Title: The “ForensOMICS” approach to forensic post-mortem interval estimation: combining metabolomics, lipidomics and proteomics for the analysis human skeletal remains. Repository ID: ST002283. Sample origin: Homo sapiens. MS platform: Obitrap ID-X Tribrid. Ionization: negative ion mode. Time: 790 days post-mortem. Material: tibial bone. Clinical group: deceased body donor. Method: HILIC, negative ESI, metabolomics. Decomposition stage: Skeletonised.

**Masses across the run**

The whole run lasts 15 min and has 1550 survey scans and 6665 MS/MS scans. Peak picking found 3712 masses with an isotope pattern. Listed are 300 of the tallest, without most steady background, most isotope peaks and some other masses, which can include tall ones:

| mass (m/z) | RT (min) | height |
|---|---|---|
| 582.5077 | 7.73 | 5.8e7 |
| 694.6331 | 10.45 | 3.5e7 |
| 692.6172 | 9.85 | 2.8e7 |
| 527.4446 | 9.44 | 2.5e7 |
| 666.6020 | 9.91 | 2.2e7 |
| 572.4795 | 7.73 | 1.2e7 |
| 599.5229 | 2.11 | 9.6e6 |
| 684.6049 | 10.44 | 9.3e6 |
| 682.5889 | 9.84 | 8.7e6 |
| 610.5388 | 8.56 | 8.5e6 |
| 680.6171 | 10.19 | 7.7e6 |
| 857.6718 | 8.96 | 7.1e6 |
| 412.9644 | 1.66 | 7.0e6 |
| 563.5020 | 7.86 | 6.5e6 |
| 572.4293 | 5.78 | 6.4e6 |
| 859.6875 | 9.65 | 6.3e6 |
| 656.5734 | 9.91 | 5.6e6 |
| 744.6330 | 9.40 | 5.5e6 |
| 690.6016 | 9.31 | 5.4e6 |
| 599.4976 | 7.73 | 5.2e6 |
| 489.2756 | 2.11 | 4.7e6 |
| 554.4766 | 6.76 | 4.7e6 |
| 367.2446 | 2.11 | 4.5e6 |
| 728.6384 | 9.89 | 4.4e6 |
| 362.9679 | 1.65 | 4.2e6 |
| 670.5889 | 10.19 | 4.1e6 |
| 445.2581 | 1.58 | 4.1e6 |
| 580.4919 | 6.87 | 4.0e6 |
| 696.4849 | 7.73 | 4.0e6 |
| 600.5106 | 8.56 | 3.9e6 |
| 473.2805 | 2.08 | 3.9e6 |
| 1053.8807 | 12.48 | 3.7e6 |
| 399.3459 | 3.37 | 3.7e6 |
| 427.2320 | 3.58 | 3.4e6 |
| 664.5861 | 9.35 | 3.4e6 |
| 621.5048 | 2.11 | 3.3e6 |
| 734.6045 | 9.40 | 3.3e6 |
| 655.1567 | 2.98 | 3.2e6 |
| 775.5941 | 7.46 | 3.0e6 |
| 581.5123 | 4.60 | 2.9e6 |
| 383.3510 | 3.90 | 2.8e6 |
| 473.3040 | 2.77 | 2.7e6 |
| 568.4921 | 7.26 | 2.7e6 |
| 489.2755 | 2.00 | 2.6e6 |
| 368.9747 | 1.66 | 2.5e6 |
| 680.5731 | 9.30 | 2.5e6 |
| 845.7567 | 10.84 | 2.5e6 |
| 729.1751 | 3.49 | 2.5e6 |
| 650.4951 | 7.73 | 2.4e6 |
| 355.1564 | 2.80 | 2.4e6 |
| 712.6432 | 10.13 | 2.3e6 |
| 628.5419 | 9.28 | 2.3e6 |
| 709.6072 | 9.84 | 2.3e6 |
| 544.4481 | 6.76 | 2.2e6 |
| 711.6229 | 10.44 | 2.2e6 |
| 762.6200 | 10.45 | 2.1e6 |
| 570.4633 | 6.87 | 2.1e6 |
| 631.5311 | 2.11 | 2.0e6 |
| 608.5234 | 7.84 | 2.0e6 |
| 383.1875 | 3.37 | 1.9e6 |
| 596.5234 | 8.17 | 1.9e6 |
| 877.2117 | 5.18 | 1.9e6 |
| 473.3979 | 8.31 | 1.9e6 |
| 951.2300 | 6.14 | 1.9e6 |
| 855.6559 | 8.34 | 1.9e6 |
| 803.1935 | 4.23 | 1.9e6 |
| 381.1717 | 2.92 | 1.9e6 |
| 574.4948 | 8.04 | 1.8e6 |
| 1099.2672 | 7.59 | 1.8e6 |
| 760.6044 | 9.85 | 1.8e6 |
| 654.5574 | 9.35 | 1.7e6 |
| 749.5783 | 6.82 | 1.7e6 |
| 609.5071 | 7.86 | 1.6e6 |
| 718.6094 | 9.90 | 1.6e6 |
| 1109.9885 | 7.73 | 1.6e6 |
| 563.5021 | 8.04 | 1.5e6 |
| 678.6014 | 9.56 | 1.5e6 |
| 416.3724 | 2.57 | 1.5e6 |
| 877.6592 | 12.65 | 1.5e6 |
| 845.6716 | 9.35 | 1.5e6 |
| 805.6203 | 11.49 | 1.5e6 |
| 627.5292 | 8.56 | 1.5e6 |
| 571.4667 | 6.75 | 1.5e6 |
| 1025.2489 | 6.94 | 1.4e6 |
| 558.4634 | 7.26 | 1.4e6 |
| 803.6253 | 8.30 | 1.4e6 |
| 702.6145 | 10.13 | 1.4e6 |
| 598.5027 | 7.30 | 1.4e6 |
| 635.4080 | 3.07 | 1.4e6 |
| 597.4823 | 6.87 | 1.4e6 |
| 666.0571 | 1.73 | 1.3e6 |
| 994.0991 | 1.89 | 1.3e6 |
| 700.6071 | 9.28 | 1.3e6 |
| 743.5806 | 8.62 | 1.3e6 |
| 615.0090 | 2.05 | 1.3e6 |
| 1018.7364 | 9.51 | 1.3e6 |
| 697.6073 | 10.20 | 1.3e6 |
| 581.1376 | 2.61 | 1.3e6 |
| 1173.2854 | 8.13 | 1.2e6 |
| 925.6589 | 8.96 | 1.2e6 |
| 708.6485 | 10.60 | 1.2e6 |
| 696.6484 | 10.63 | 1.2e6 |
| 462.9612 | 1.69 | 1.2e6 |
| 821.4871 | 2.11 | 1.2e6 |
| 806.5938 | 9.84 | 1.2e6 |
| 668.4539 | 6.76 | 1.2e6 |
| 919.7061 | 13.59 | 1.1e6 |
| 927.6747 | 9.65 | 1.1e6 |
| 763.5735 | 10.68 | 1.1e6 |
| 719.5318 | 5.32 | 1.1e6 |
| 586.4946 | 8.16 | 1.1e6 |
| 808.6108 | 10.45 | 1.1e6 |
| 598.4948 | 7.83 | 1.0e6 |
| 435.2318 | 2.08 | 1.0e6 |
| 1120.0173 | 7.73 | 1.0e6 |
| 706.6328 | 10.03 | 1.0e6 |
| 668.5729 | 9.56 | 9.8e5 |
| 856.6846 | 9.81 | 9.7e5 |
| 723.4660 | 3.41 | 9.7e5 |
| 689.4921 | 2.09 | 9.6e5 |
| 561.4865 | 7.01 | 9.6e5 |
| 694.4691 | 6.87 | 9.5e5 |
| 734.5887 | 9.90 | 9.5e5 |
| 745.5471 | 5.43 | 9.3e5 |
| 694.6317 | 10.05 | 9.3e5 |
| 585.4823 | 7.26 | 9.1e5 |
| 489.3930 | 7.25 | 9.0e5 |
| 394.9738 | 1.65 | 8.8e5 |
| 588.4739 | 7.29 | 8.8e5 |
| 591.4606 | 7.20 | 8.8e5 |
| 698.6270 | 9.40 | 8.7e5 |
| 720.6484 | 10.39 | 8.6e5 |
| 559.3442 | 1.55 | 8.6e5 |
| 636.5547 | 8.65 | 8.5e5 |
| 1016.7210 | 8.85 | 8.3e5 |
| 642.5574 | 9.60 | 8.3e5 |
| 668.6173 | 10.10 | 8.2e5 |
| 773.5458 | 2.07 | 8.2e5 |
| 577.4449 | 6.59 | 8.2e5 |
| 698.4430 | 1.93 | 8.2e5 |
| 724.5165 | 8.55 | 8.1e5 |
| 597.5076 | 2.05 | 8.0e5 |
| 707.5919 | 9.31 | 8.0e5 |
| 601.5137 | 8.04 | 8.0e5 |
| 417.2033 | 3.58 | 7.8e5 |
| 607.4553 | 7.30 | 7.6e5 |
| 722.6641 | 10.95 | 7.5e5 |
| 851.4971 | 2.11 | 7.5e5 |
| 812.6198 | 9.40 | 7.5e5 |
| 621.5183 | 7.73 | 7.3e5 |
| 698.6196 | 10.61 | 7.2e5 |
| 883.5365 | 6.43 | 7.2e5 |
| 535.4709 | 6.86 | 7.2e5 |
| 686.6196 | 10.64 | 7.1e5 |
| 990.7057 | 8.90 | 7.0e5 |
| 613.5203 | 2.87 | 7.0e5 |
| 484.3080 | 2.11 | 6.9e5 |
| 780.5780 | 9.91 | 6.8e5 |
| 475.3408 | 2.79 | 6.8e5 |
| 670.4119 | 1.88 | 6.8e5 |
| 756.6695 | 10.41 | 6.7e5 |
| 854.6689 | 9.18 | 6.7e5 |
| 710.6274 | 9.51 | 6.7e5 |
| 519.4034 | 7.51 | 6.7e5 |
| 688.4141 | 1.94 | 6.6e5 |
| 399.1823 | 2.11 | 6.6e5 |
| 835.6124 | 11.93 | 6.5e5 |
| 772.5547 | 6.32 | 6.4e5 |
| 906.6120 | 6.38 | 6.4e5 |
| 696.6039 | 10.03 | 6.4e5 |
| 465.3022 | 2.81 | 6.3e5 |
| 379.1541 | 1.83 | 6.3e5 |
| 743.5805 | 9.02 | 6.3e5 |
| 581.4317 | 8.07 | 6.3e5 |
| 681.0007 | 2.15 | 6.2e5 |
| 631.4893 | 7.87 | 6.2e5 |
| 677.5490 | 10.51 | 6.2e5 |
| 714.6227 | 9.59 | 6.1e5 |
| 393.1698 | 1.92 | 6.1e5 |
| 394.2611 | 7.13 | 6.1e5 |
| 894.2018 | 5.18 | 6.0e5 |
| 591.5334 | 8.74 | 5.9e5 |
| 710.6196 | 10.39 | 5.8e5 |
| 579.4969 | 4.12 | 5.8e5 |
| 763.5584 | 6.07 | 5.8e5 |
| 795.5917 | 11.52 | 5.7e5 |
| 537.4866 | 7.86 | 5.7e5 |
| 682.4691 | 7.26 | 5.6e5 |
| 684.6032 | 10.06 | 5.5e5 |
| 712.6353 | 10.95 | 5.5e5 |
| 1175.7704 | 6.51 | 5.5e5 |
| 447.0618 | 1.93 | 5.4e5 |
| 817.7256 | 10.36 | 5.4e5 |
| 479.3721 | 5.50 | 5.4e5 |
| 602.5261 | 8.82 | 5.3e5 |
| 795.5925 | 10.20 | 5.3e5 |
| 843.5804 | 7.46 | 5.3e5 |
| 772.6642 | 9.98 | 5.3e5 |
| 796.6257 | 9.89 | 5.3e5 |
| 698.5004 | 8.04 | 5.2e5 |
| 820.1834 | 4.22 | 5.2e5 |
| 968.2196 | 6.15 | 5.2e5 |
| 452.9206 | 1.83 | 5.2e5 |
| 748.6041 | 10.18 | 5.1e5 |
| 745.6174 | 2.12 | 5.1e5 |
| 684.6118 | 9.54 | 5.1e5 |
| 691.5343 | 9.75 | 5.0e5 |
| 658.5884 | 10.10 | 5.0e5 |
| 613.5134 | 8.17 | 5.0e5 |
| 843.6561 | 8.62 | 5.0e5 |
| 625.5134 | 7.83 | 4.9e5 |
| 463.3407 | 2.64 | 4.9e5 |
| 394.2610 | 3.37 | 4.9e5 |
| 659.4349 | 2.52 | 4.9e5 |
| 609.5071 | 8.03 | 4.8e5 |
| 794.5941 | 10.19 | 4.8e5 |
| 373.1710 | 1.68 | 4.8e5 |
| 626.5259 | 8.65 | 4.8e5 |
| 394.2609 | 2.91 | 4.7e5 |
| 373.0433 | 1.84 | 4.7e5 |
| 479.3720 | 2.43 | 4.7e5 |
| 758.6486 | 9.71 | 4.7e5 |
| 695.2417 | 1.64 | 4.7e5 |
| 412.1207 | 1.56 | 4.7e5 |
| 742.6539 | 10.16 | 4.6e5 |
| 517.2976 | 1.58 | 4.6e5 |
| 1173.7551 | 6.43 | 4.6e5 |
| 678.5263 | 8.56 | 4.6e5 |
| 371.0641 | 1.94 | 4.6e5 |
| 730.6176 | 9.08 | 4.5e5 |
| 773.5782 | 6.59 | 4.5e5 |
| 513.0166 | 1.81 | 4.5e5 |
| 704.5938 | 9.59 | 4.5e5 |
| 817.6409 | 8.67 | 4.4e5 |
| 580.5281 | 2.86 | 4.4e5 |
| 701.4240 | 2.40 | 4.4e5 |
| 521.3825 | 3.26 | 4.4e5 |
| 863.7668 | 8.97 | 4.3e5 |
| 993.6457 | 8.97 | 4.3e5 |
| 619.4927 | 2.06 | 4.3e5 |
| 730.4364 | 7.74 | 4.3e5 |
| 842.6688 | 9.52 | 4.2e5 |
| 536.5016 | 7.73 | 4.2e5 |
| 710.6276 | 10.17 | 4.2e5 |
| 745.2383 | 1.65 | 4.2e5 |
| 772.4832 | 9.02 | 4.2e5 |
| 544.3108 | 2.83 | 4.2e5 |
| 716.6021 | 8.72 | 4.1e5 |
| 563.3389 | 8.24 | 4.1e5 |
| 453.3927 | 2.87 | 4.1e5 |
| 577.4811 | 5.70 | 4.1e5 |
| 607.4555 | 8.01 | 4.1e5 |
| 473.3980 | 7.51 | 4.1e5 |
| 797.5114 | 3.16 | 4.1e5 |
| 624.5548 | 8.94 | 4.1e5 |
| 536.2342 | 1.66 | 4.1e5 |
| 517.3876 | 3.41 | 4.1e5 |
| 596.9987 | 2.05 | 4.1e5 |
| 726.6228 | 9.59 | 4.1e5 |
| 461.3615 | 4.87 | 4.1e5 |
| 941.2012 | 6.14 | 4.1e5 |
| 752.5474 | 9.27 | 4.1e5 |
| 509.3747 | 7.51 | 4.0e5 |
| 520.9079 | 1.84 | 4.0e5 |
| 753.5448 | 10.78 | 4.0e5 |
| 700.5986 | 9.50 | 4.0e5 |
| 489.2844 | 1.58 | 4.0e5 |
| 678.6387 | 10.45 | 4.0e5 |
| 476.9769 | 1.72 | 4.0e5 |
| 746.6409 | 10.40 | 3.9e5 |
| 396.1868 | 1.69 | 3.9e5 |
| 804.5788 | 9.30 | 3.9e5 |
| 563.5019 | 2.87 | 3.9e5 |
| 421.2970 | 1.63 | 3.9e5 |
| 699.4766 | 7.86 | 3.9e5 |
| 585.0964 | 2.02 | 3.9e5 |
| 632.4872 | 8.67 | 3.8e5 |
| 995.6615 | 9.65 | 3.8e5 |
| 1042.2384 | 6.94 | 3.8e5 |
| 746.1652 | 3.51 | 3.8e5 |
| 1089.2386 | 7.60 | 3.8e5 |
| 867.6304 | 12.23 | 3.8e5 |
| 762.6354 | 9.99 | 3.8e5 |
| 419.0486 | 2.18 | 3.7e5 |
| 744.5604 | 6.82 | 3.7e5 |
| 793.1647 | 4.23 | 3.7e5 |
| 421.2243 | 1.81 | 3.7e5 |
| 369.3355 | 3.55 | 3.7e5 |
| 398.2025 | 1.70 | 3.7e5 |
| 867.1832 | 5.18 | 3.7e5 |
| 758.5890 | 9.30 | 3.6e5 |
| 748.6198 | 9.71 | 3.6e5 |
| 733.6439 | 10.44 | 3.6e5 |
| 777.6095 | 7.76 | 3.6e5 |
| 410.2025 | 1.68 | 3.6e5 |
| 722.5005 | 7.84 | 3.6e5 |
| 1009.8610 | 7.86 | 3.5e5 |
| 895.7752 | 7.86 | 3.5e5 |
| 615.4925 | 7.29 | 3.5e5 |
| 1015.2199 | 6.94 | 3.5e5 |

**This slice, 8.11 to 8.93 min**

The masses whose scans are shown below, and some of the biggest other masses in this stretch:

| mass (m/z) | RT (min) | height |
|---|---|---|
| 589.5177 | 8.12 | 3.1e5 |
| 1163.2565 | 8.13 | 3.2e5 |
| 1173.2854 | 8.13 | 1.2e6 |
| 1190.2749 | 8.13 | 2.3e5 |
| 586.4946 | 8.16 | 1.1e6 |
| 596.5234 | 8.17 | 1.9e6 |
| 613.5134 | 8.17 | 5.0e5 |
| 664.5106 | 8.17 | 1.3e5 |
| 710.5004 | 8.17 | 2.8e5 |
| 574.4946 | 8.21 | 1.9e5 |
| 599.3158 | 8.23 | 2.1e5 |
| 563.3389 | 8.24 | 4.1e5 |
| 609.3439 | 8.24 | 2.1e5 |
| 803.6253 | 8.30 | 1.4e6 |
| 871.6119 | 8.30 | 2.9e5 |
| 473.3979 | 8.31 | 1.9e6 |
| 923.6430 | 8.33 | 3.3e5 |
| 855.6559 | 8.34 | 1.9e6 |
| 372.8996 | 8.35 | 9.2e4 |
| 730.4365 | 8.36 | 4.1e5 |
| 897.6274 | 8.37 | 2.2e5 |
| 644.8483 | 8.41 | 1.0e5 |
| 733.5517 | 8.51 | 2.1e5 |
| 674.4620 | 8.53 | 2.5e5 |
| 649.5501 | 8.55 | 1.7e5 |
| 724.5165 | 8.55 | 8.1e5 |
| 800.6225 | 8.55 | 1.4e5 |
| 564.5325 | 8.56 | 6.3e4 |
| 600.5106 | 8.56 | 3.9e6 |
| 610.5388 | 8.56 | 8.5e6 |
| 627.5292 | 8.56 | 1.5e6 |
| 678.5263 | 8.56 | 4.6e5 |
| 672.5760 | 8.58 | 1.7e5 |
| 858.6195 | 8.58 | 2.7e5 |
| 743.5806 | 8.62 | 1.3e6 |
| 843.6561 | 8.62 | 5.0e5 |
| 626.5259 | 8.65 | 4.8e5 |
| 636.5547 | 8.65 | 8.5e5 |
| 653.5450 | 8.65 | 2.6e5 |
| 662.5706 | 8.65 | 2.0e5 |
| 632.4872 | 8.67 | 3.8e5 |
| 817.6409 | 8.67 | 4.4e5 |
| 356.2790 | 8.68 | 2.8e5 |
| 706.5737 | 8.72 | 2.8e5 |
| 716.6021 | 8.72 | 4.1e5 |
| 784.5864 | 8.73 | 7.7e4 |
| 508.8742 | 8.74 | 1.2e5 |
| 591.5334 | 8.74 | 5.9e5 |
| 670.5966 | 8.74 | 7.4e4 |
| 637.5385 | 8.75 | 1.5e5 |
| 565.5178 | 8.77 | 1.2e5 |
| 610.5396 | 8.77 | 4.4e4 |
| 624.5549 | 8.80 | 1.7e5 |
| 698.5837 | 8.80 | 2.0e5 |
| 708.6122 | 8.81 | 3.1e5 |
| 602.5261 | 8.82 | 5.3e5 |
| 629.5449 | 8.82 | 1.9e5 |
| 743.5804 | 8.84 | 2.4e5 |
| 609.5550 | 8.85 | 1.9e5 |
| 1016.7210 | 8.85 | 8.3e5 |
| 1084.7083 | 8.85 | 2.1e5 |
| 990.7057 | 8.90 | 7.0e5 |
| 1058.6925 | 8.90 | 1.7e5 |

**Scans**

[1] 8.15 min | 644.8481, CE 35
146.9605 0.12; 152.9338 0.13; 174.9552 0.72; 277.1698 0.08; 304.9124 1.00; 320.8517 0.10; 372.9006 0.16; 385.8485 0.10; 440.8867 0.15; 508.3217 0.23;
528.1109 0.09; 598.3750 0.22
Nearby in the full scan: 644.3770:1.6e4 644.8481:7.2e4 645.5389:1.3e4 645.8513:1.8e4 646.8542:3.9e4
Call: Reads as inorganic or metal-containing ion. Estimated probability 0.80.

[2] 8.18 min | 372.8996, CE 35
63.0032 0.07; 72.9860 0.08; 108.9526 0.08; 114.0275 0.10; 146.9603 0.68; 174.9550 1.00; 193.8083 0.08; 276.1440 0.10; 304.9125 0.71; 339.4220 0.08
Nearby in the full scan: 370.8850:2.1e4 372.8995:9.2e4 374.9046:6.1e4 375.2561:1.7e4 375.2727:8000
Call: Reads as inorganic or metal-containing ion. Estimated probability 0.80.

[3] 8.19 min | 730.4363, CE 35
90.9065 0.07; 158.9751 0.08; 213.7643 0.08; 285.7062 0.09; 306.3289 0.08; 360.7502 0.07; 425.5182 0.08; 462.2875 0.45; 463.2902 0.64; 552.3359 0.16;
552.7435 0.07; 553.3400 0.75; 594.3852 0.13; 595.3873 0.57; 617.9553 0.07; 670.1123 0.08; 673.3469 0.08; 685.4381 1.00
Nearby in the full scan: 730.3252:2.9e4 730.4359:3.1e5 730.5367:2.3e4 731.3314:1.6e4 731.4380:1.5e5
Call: Ranked ion formulas (unconfirmed): C37H64NO13- 0.21. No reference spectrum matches.

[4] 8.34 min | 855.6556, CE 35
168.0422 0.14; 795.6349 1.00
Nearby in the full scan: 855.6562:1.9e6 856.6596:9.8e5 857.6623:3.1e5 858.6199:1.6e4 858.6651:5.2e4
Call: Assigned ions: 795.6349 C46H88N2O6P-, 168.0422 C4H11NO4P-. Lipid SM 42:3;O2 (C47H91N2O6P, [M+HCOO]-); chains and positions are not fixed. Estimated probability 0.98.

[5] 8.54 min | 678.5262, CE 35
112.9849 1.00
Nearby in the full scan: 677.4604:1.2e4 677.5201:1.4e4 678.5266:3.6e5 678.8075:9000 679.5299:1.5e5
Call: Composition C38H73NNaO7-; not identified further. This ion alone may not settle the call. Estimated probability 0.98.

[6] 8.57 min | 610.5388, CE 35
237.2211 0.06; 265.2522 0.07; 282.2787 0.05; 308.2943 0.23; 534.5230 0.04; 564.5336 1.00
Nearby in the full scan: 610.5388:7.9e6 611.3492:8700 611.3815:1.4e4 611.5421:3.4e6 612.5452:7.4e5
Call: Composition C37H72NO5-; not identified further. Estimated probability 1.00. Likely class: Sphingolipids.

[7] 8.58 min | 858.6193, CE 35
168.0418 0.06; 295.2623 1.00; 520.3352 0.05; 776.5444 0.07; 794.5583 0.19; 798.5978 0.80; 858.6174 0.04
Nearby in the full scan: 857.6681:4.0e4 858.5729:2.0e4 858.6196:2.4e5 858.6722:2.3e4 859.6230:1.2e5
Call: Assigned ions: 798.5978 C45H85NO8P-, 295.2623 C19H35O2-. [M+HCOO]- of PC 19:1_19:1, C46H88NO8P (rule-based lipid annotation).

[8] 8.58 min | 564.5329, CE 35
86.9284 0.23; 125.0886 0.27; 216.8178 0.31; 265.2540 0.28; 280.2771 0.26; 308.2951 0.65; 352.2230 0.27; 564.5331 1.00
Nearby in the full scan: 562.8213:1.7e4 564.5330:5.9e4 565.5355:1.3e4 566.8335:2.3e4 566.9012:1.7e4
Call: Elutes with scan 6, and together they fit one molecule, C36H71NO3, as [M+HCOO]- there and [M-H]- here. A weak lead: Cer 36:1;O2, C36H71NO3, [M-H]-. This scan alone may not settle the call. Estimated probability 0.69.

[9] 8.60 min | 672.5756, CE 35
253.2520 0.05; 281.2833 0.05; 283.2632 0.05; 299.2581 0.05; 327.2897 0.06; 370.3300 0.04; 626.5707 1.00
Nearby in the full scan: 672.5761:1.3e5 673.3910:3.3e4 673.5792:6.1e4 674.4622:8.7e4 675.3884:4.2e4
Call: Fragment formulas: 626.5707 C38H76NO5-, 327.2897 C20H39O3-, 299.2581 C18H35O3-, 283.2632 C18H35O2-, 281.2833 C19H37O-, 253.2520 C17H33O-. Composition C39H78NO7-; not identified further. Estimated probability 1.00. Likely class: Sphingolipids.

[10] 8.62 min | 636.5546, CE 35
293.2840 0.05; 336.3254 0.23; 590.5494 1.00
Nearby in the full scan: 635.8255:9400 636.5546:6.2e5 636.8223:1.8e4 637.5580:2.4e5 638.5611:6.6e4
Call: Composition C39H74NO5-; not identified further. Estimated probability 1.00. Likely class: Fatty Acyls.

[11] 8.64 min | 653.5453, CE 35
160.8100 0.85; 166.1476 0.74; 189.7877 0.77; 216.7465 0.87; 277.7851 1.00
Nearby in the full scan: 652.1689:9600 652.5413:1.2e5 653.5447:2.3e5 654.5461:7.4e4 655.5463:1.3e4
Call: Elutes with scan 10, and together they fit one molecule, C38H73NO3, as [M+HCOO]- there and [M+NO3]- here. Without that clue: Reads as inorganic or metal-containing ion. Estimated probability 0.65.

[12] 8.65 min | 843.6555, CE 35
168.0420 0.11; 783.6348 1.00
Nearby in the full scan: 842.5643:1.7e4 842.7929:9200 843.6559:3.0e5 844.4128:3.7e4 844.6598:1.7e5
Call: sphingomyelin; SM 41:2;O2; C46H91N2O6P; [M+HCOO]-. Only the total of carbons and double bonds is known.

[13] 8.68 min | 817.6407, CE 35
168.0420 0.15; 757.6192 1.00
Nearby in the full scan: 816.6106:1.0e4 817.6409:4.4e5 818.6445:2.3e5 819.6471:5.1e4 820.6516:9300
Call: Precursor loses C2H4O2 to 757.6192. Assigned product ions: 757.6192 C43H86N2O6P-, 168.0420 C4H11NO4P-. Likely the lipid PE-Cer 41:1;O2 (C43H87N2O6P, [M+CH3COO]-). Estimated probability 0.72.

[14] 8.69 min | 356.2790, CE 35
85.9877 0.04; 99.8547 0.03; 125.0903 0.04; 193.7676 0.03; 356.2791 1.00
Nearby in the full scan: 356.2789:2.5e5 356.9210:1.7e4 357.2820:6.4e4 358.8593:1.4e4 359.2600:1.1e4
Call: Best ion formula, uncertain: C20H38NO4-. Possibly formed in the source.

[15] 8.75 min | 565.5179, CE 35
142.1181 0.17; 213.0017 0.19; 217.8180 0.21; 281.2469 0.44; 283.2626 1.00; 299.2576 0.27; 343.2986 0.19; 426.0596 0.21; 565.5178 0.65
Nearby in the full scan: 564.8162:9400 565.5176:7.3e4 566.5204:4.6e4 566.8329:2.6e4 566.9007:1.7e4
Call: Best ion formula, uncertain: C36H69O4-. This scan alone may not settle the call. Estimated probability 0.87.

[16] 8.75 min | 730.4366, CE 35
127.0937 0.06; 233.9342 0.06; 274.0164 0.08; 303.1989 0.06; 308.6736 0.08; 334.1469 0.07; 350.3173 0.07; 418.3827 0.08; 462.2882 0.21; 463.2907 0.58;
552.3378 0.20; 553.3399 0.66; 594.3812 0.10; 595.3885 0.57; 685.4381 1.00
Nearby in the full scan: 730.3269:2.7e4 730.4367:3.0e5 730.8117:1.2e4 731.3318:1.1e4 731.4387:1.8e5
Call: Ranked ion formulas (unconfirmed): C37H64NO13- 0.23. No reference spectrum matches.

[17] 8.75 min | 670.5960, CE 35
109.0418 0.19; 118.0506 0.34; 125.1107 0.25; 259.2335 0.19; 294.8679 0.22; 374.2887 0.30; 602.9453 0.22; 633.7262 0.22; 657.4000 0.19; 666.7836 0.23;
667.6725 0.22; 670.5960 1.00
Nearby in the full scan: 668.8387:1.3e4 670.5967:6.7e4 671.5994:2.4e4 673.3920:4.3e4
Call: Best ion formula, uncertain: C40H80NO6-. This scan alone may not settle the call. Some main peaks are unassigned, so the spectrum may be mixed.

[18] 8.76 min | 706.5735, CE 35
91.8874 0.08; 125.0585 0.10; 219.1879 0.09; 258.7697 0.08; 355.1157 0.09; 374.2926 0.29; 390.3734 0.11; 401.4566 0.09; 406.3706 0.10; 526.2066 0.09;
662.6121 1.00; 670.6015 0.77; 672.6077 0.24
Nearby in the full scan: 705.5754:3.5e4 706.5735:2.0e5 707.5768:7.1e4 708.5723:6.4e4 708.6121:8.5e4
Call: Comes out with scan 17, and together they fit one molecule, C40H81NO6, as [M-H]- there and [M+Cl]- here. That would make the ion C40H81ClNO6-.

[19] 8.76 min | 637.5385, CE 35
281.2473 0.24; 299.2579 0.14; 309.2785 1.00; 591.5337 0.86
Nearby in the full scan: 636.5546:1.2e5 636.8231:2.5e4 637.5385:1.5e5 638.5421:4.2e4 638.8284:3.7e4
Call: Composition C39H73O6-; not identified further. Estimated probability 0.98. Likely class: Fatty Acyls.

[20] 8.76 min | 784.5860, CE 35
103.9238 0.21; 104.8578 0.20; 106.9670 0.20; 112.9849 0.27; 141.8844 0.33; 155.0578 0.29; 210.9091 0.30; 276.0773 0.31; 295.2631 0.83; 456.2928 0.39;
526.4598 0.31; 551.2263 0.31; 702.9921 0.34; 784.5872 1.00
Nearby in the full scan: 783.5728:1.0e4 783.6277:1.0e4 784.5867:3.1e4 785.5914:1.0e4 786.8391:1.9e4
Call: Comes out with scan 17, and the two masses fit one molecule, C40H81NO6, as [M-H]- there and [M+CF3COO]- here. From this scan alone: Best ion formula, uncertain: C44H83NO8P-. This scan alone may not settle the call.

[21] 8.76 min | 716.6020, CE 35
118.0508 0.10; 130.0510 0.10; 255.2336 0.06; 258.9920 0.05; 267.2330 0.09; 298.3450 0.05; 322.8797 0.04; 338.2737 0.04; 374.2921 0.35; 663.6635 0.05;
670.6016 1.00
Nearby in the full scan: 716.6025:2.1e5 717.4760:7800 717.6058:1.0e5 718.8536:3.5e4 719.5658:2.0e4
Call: Comes out with scan 17, and together they fit one molecule, C40H81NO6, as [M-H]- there and [M+HCOO]- here. So this ion is probably C41H82NO8-.

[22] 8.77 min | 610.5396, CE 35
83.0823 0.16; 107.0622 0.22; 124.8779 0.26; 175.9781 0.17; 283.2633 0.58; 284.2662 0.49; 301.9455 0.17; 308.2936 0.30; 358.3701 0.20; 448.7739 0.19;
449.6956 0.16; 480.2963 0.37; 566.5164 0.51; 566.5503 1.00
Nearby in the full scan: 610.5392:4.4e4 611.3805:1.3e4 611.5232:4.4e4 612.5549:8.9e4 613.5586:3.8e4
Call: Precursor loses CO2 to 566.5503. Composition C37H72NO5-; not identified further. Estimated probability 0.93. Likely class: Sphingolipids. This scan alone may not settle the call.

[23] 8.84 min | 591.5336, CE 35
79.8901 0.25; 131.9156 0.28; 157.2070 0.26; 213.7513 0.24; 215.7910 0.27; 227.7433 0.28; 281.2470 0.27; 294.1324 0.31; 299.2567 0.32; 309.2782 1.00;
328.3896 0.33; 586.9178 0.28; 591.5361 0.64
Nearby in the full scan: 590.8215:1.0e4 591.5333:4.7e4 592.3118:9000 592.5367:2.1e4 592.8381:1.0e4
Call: [M-H]- of C38H72O4; a weak lead is 9-[(Z)-icos-11-enoyl]oxyoctadecanoic acid, CCCCCCCCC=CCCCCCCCCCC(=O)OC(CCCCCCCCC)CCCCCCCC(=O)O or something close to it.

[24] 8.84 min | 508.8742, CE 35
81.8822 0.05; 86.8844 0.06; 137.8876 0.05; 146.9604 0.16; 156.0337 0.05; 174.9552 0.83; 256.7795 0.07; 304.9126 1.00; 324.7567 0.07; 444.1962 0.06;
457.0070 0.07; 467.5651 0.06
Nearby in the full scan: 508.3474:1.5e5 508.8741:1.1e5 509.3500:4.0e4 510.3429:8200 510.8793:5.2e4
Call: Reads as inorganic or metal-containing ion. Estimated probability 0.80. The spectrum may be mixed.

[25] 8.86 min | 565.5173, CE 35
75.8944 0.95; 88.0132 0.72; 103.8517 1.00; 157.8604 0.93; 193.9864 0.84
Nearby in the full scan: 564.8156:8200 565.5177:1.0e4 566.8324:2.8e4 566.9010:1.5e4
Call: Reads as inorganic or metal-containing ion. Estimated probability 0.65.

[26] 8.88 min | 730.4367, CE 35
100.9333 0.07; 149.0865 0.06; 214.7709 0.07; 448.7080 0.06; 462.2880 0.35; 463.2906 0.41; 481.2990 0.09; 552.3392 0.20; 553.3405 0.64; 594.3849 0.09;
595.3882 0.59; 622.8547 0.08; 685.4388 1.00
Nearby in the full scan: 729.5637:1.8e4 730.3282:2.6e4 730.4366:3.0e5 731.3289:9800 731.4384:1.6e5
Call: Ranked ion formulas (unconfirmed): C37H64NO13- 0.28. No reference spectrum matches.

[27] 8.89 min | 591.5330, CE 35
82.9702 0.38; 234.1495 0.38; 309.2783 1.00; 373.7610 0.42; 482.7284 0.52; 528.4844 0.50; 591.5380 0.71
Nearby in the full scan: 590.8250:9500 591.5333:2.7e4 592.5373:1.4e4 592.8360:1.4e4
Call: Best ion formula, uncertain: C38H71O4-.

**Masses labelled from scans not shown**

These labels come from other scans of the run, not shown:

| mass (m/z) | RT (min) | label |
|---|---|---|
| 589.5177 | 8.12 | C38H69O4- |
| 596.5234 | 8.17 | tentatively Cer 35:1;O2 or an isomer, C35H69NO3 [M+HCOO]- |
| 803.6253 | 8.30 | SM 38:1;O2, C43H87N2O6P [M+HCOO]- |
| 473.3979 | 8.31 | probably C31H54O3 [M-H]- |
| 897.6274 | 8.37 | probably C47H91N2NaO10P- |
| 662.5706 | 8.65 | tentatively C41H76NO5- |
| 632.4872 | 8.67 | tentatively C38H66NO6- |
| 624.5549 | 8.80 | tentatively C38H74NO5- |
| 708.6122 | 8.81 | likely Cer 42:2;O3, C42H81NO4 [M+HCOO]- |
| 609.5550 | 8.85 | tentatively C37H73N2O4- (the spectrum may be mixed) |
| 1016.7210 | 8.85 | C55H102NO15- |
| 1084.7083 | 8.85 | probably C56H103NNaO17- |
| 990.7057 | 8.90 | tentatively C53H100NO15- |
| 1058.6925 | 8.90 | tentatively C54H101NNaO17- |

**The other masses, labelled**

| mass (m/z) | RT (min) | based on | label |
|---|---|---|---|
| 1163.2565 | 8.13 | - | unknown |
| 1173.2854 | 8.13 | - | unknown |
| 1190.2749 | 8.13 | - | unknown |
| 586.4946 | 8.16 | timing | probably [M+Cl]- of the molecule that gives 596.5234 (tentatively Cer 35:1;O2 or an isomer) |
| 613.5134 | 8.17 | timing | probably [M+NO3]- of the molecule that gives 596.5234 (tentatively Cer 35:1;O2 or an isomer) |
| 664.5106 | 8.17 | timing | probably [M+HCOO+HCOONa]- of the molecule that gives 596.5234 (tentatively Cer 35:1;O2 or an isomer) |
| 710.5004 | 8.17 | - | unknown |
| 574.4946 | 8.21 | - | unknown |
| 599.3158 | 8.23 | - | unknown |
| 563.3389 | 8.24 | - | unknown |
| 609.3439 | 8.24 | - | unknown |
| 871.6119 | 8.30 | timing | probably [M+HCOO+HCOONa]- of the molecule that gives 803.6253 (SM 38:1;O2) |
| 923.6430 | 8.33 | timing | probably [M+HCOO+HCOONa]- of the molecule that gives 855.6559 (SM 42:3;O2) |
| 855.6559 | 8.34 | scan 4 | SM 42:3;O2, C47H91N2O6P [M+HCOO]- |
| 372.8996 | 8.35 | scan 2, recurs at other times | probably an inorganic or metal-containing ion (perhaps background, or a peak's tail) |
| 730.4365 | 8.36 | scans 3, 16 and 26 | unknown |
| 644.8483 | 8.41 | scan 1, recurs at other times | probably an inorganic or metal-containing ion (perhaps background, or a peak's tail) |
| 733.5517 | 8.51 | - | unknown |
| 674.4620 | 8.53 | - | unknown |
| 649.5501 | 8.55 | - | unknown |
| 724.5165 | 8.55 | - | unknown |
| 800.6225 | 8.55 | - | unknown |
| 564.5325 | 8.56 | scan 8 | tentatively Cer 36:1;O2, C36H71NO3 [M-H]- |
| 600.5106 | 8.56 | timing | probably [M+Cl]- of the molecule that gives 564.5325 (tentatively Cer 36:1;O2) |
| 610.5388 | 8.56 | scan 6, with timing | probably [M+HCOO]- of the molecule that gives 564.5325 (tentatively Cer 36:1;O2) |
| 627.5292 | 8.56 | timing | probably [M+NO3]- of the molecule that gives 564.5325 (tentatively Cer 36:1;O2) |
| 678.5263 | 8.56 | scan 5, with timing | probably C38H73NNaO7-, though it may just be [M+CF3COO]- of the molecule that gives 564.5325 (tentatively Cer 36:1;O2) |
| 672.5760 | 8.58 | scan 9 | C39H78NO7- |
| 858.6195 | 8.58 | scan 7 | PC 19:1_19:1, C46H88NO8P [M+HCOO]- |
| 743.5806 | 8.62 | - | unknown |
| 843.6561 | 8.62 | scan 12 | SM 41:2;O2, C46H91N2O6P [M+HCOO]- |
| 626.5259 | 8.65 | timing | probably [M+Cl]- of the molecule that gives 636.5547 (C38H73NO3) |
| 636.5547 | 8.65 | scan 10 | C39H74NO5-, which with 626.5259 and 653.5450 fits [M+HCOO]- of C38H73NO3 |
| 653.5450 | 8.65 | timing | probably [M+NO3]- of the molecule that gives 636.5547 (C38H73NO3) |
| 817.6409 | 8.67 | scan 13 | likely PE-Cer 41:1;O2, C43H87N2O6P [M+CH3COO]- |
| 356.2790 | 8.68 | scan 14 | tentatively C20H38NO4- |
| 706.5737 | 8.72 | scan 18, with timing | probably [M+Cl]- of the molecule that gives 716.6021 (tentatively C40H81NO6) |
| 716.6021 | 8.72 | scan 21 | tentatively C41H82NO8-, which with 670.5966 and 706.5737 fits [M+HCOO]- of C40H81NO6 |
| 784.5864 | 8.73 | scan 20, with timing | tentatively C44H83NO8P-, though it may just be [M+HCOO+HCOONa]- of the molecule that gives 716.6021 (tentatively C40H81NO6) |
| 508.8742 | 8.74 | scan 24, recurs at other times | probably an inorganic or metal-containing ion (perhaps background, or a peak's tail) |
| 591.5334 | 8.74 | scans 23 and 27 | tentatively 9-[(Z)-icos-11-enoyl]oxyoctadecanoic acid or an isomer, C38H72O4 [M-H]- |
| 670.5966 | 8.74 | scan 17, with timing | probably [M-H]- of the molecule that gives 716.6021 (tentatively C40H81NO6) |
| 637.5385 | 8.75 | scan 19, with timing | probably [M+HCOO]- of the molecule that gives 591.5334 (tentatively 9-[(Z)-icos-11-enoyl]oxyoctadecanoic acid or an isomer) |
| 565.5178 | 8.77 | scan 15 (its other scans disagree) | tentatively C36H69O4- |
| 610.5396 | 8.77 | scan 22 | probably C37H72NO5- |
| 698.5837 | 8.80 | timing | probably [M+Cl]- of the molecule that gives 708.6122 (likely Cer 42:2;O3) |
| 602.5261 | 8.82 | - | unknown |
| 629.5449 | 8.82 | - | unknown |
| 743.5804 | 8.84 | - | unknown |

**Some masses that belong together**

- At 8.17 min, 4 masses probably come from one molecule, tentatively Cer 35:1;O2 or an isomer (C35H69NO3): 596.5234 [M+HCOO]-, 586.4946 [M+Cl]-, 613.5134 [M+NO3]- and 664.5106 [M+HCOO+HCOONa]-.
- At 8.30 min, 2 masses probably come from one molecule, SM 38:1;O2 (C43H87N2O6P): 803.6253 [M+HCOO]- and 871.6119 [M+HCOO+HCOONa]-.
- At 8.34 min, 2 masses probably come from one molecule, SM 42:3;O2 (C47H91N2O6P): 855.6559 [M+HCOO]- and 923.6430 [M+HCOO+HCOONa]-.
- At 8.56 min, 4 masses probably come from one molecule, tentatively Cer 36:1;O2 (C36H71NO3): 564.5325 [M-H]-, 610.5388 [M+HCOO]-, 600.5106 [M+Cl]- and 627.5292 [M+NO3]-.
- At 8.65 min, 3 masses probably come from one molecule, C38H73NO3: 636.5547 [M+HCOO]-, 626.5259 [M+Cl]- and 653.5450 [M+NO3]-.
- At 8.72 min, 3 masses probably come from one molecule, C40H81NO6: 716.6021 [M+HCOO]-, 670.5966 [M-H]- and 706.5737 [M+Cl]-.
- At 8.74 min, 2 masses probably come from one molecule, tentatively 9-[(Z)-icos-11-enoyl]oxyoctadecanoic acid or an isomer (C38H72O4): 591.5334 [M-H]- and 637.5385 [M+HCOO]-.
- At 8.81 min, 2 masses probably come from one molecule, likely Cer 42:2;O3 (C42H81NO4): 708.6122 [M+HCOO]- and 698.5837 [M+Cl]-.